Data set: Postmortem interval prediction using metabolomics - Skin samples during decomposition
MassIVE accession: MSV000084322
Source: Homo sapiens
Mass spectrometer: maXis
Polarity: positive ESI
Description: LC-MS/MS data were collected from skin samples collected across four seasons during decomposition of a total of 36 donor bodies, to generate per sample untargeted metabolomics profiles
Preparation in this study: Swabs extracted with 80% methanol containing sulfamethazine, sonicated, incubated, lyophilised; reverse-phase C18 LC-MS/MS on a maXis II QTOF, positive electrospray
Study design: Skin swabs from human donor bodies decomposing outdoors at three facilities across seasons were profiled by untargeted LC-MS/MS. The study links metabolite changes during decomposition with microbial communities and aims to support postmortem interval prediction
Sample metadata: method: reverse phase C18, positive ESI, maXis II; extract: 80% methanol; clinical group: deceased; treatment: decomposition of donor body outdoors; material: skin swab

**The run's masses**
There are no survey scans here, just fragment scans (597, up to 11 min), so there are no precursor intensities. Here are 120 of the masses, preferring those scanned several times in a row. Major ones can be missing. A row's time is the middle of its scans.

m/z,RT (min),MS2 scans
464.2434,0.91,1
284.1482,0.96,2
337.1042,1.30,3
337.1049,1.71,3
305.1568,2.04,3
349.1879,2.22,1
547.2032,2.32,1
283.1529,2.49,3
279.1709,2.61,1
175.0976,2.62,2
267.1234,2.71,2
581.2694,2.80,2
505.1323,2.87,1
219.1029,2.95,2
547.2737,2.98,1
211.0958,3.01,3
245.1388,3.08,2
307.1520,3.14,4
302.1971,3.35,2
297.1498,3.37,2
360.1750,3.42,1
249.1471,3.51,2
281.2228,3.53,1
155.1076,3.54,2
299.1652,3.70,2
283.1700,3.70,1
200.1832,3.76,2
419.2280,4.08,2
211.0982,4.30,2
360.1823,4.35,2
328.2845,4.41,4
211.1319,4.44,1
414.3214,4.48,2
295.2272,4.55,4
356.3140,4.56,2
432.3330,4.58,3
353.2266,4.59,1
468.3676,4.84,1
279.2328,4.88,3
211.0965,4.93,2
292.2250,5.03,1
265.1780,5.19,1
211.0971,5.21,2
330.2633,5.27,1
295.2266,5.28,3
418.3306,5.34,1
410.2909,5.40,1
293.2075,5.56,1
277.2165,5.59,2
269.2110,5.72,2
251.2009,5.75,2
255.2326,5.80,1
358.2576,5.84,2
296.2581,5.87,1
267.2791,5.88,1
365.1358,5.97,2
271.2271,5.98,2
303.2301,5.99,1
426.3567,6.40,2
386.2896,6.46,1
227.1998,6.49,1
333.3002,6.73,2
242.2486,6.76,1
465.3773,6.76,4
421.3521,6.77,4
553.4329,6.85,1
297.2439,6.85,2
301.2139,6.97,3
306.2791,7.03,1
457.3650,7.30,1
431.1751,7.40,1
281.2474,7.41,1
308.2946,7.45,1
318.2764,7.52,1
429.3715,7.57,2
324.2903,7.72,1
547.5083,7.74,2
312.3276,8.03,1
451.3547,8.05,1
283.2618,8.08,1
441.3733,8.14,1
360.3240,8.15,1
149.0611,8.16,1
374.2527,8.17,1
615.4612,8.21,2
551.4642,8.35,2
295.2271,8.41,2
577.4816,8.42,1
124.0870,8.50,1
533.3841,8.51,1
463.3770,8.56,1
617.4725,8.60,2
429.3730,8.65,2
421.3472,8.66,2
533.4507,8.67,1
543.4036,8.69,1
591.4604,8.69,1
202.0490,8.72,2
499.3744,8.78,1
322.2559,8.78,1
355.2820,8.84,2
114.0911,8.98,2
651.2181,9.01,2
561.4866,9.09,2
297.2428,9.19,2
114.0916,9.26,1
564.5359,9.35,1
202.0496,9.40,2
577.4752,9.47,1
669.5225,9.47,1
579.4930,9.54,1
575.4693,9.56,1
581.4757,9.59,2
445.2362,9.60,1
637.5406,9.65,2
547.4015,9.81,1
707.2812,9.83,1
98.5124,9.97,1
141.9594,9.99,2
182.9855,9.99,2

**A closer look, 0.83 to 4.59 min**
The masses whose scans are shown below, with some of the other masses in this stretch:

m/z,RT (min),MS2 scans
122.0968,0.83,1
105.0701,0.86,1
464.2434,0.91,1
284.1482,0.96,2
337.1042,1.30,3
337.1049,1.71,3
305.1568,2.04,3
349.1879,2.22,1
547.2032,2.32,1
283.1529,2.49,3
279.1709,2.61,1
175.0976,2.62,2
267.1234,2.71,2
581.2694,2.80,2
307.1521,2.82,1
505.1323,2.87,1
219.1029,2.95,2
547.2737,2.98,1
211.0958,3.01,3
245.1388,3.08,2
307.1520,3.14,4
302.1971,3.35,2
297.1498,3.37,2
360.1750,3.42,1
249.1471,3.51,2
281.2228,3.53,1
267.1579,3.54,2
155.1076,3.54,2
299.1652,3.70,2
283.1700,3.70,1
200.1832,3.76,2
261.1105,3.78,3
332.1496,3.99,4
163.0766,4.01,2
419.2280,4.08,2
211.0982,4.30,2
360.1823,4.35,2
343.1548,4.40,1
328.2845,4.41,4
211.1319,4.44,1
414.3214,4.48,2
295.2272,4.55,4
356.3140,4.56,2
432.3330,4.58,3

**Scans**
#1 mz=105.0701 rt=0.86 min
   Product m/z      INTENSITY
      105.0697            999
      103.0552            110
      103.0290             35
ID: Ion formula probably C8H9+. This ion alone may not settle the call.

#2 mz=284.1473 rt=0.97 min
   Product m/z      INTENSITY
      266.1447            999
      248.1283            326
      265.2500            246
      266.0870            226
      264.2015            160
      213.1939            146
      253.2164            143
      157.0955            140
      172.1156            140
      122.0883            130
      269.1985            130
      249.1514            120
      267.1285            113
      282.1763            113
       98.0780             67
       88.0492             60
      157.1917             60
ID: Mass differences fit 2 H2O to 248.1283. Ion formula probably C14H22NO5+. A better scan would help confirm this. Some main peaks are unassigned, so the spectrum may be mixed.

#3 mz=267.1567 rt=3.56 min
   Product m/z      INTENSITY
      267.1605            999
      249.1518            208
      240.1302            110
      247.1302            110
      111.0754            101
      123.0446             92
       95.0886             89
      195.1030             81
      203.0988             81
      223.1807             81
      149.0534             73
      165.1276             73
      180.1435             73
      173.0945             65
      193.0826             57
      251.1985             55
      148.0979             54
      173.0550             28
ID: Ion formula probably C15H23O4+. A better scan would help confirm this.

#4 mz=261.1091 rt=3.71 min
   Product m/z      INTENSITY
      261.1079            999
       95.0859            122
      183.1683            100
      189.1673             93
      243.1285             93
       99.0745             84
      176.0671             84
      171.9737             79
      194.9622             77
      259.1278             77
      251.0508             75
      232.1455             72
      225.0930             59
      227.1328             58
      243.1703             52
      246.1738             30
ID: Ion formula probably C13H18NaO4+. This ion alone may not settle the call.

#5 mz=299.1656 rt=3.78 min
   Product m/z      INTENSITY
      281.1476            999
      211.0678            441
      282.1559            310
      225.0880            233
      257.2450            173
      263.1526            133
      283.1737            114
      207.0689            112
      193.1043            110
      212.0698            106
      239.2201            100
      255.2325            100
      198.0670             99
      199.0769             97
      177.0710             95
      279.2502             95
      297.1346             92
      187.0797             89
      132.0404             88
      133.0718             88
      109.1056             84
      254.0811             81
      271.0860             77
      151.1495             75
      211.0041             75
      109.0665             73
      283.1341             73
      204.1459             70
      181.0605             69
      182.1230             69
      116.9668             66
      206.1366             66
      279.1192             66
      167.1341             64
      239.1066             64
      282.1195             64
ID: Ion formula probably C19H23O3+. A better scan would help confirm this. Some main peaks are unassigned, so the spectrum may be mixed.

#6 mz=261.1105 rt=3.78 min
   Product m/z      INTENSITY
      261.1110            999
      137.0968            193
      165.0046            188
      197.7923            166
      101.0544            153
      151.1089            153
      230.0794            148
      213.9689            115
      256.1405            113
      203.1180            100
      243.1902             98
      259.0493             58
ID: Ion formula probably C13H18NaO4+. This ion alone may not settle the call.

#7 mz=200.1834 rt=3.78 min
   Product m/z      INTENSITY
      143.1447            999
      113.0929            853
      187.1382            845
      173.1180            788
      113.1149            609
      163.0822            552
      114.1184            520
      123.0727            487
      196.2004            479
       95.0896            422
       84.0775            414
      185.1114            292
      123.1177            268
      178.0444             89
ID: Unassigned.

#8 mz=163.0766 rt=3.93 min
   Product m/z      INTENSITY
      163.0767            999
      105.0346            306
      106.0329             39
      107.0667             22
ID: C10H11O2+; most likely C10H10O2 as [M+H]+. No structure assigned. A better scan would help confirm this. (p = 0.77).
Ranked candidates for C10H10O2 [M+H]+:
  Allyl benzoate, C=CCOC(=O)c1ccccc1: 28%
  Benzoylacetone, CC(=O)CC(=O)c1ccccc1: 8%
  cyclopropyl benzoate, O=C(OC1CC1)c1ccccc1: 3%
  not listed: 61%

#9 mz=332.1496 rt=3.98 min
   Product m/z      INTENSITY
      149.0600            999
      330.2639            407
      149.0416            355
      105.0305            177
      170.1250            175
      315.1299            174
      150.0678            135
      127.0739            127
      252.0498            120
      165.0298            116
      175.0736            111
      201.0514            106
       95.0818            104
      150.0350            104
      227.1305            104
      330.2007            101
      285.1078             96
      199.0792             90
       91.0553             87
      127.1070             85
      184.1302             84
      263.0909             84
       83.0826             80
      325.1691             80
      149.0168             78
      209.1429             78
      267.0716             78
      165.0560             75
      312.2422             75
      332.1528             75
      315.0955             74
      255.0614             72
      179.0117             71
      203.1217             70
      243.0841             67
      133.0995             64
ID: Ion formula probably C18H22NO5+.

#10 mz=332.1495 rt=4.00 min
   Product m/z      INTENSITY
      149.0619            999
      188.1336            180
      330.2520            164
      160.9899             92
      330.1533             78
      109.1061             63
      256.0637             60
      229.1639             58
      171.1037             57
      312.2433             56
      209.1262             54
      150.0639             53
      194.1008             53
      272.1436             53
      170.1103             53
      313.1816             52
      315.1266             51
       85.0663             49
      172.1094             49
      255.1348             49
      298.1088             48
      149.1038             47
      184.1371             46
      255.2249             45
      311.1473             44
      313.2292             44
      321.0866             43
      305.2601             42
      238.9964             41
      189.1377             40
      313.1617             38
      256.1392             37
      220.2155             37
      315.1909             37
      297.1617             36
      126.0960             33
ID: Ion formula probably C18H22NO5+. A better scan would help confirm this. Some main peaks are unassigned, so the spectrum may be mixed.

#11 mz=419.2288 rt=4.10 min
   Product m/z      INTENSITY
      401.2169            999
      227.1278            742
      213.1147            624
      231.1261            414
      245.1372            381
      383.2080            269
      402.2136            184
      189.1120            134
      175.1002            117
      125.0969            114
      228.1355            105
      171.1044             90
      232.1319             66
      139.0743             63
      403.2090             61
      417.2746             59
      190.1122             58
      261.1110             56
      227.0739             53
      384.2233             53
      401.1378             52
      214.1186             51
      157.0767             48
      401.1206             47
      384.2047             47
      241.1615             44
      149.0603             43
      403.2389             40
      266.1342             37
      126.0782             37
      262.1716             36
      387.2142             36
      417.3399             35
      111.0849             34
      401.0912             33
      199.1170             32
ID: Mass differences fit H2O to 401.2169, 2 H2O to 383.2080. Ion formula probably C20H35O9+.

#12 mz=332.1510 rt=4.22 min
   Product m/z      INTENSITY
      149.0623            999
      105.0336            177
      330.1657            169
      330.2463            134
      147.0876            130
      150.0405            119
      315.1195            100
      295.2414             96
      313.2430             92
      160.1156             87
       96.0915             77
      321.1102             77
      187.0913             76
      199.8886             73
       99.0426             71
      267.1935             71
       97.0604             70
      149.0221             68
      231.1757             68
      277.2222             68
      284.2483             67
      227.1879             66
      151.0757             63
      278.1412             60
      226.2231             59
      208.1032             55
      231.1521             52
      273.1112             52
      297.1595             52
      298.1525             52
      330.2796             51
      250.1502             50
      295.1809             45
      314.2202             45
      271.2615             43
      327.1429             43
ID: Composition C18H22NO5+; not identified further. A better scan would help confirm this. Some main peaks are unassigned, so the spectrum may be mixed.

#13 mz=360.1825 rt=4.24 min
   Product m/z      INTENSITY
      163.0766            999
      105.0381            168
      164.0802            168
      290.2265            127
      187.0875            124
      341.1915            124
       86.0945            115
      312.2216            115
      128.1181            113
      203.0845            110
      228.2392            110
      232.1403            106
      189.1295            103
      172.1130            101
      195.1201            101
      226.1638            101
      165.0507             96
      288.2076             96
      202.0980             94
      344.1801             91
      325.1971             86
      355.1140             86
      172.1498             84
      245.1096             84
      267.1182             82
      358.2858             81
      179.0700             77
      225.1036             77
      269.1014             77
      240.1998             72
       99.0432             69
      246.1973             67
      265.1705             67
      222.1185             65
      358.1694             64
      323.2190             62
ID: Ion formula probably C20H26NO5+. A better scan would help confirm this.

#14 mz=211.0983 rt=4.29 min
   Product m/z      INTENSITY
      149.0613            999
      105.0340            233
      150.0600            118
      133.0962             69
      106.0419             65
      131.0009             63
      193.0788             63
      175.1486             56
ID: [M+H]+ of C11H14O4, probably 2-(2-Hydroxyethoxy)ethyl benzoate, O=C(OCCOCCO)c1ccccc1. (p = 0.74).
Ranked candidates for C11H14O4 [M+H]+:
  2-(2-Hydroxyethoxy)ethyl benzoate, O=C(OCCOCCO)c1ccccc1: 74%
  not listed: 26%

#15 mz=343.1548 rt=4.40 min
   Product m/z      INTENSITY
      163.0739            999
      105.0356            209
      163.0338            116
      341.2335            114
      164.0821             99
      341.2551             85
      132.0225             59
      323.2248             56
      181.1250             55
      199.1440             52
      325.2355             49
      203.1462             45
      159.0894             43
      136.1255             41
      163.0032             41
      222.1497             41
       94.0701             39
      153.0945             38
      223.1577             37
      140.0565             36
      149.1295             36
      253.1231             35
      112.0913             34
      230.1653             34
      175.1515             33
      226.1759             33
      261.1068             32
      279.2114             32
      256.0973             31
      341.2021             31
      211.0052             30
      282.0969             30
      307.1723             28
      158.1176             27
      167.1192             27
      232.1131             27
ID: Tentatively Di(propylene glycol) dibenzoate, CC(COCC(C)OC(=O)c1ccccc1)OC(=O)c1ccccc1 (C20H22O5, [M+H]+). (p = 0.60).
Ranked candidates for C20H22O5 [M+H]+:
  Di(propylene glycol) dibenzoate, CC(COCC(C)OC(=O)c1ccccc1)OC(=O)c1ccccc1: 60%
  2-(2-benzoyloxypropoxy)propyl benzoate, CC(COC(=O)c1ccccc1)OCC(C)OC(=O)c1ccccc1: 9%
  3-(3-benzoyloxypropoxy)propyl benzoate, O=C(OCCCOCCCOC(=O)c1ccccc1)c1ccccc1: 5%
  not listed: 26%

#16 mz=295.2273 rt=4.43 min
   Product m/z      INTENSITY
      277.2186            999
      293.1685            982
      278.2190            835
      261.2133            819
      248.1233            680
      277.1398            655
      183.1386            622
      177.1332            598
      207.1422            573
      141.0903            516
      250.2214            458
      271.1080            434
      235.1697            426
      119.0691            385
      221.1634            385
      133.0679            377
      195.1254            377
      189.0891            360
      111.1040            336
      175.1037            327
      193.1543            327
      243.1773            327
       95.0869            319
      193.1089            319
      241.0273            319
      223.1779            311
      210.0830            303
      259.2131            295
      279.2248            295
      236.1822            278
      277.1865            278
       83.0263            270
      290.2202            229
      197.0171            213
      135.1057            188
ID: Mass differences fit H2O to 277.2186. Fragments: 277.2186 C18H29O2+, 235.1697 C15H23O2+, 183.1386 C11H19O2+, 141.0903 C8H13O2+, 119.0691 C5H11O3+, 95.0869 C7H11+. Ion formula probably C18H31O3+. Some main peaks are unassigned, so the spectrum may be mixed.

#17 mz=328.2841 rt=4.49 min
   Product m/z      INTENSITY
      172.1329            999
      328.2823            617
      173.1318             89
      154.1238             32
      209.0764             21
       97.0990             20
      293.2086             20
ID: Composition C19H38NO3+; not identified further. (p = 0.99)

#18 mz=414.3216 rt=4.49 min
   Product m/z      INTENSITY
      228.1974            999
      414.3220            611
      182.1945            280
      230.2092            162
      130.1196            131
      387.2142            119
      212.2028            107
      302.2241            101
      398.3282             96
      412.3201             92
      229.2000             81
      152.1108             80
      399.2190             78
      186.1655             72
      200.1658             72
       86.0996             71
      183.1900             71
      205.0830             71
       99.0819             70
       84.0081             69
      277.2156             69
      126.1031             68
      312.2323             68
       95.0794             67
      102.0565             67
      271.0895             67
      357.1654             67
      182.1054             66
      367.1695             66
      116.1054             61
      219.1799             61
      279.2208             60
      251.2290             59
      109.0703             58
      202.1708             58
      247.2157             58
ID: Ion formula probably C23H44NO5+. A better scan would help confirm this. (p = 0.88)

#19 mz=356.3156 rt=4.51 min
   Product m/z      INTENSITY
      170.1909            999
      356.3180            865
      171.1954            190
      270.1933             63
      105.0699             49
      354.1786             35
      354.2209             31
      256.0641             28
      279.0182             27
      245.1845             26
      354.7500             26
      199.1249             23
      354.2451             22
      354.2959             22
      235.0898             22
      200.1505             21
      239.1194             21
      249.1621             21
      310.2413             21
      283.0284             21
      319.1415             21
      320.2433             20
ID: Ion formula probably C21H42NO3+. (p = 0.63).
Ranked candidates for C21H41NO3 [M+H]+:
  3-[[(Z)-2-hydroxyoct-2-enyl]-dipentylazaniumyl]propanoate, CCCCCC=C(O)C[N+](CCCCC)(CCCCC)CCC(=O)[O-]: 4%
  3-[2-hydroxyoct-7-enyl(dipentyl)azaniumyl]propanoate, C=CCCCCC(O)C[N+](CCCCC)(CCCCC)CCC(=O)[O-]: 4%
  2-[[(Z)-2-hydroxyoct-2-enyl]-dipentylazaniumyl]propanoate, CCCCCC=C(O)C[N+](CCCCC)(CCCCC)C(C)C(=O)[O-]: 3%
  not listed: 89%

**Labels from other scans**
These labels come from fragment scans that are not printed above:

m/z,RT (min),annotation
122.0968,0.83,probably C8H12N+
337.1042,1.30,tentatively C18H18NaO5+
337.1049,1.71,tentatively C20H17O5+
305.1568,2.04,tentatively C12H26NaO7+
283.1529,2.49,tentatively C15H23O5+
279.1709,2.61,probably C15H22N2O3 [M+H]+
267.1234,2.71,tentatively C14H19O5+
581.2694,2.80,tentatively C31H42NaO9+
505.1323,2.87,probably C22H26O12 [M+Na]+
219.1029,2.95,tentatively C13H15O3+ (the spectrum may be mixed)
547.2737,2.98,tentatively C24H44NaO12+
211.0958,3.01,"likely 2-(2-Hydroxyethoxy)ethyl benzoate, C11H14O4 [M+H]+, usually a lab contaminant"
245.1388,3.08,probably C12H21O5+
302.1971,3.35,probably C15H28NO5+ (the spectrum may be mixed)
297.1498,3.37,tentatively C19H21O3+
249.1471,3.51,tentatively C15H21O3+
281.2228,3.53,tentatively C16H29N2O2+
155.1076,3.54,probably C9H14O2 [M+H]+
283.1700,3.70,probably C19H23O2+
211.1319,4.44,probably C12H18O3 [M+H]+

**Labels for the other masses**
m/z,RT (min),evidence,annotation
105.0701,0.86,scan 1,tentatively C8H9+
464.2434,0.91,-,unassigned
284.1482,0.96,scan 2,tentatively C14H22NO5+ (the spectrum may be mixed)
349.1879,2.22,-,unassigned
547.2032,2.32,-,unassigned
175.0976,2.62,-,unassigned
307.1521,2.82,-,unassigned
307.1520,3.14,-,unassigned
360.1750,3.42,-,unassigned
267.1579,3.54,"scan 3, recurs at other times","tentatively C15H23O4+ (perhaps background, or a peak's tail)"
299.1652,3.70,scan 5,tentatively C19H23O3+ (the spectrum may be mixed)
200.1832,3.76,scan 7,unassigned
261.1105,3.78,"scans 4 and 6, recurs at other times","tentatively C13H18NaO4+ (perhaps background, or a peak's tail)"
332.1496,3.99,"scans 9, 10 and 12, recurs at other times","tentatively C18H22NO5+ (perhaps background, or a peak's tail)"
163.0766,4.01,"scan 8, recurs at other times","probably C10H10O2 [M+H]+ (perhaps background, or a peak's tail)"
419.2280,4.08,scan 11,tentatively C20H35O9+
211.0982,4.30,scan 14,"likely 2-(2-Hydroxyethoxy)ethyl benzoate, C11H14O4 [M+H]+, usually a lab contaminant"
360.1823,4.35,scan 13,tentatively C20H26NO5+
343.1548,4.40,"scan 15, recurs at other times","tentatively Di(propylene glycol) dibenzoate, C20H22O5 [M+H]+, usually a lab contaminant (perhaps background, or a peak's tail)"
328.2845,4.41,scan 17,C19H38NO3+
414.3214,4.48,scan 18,tentatively C23H44NO5+
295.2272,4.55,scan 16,tentatively C18H31O3+ (the spectrum may be mixed)
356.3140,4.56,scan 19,tentatively C21H42NO3+
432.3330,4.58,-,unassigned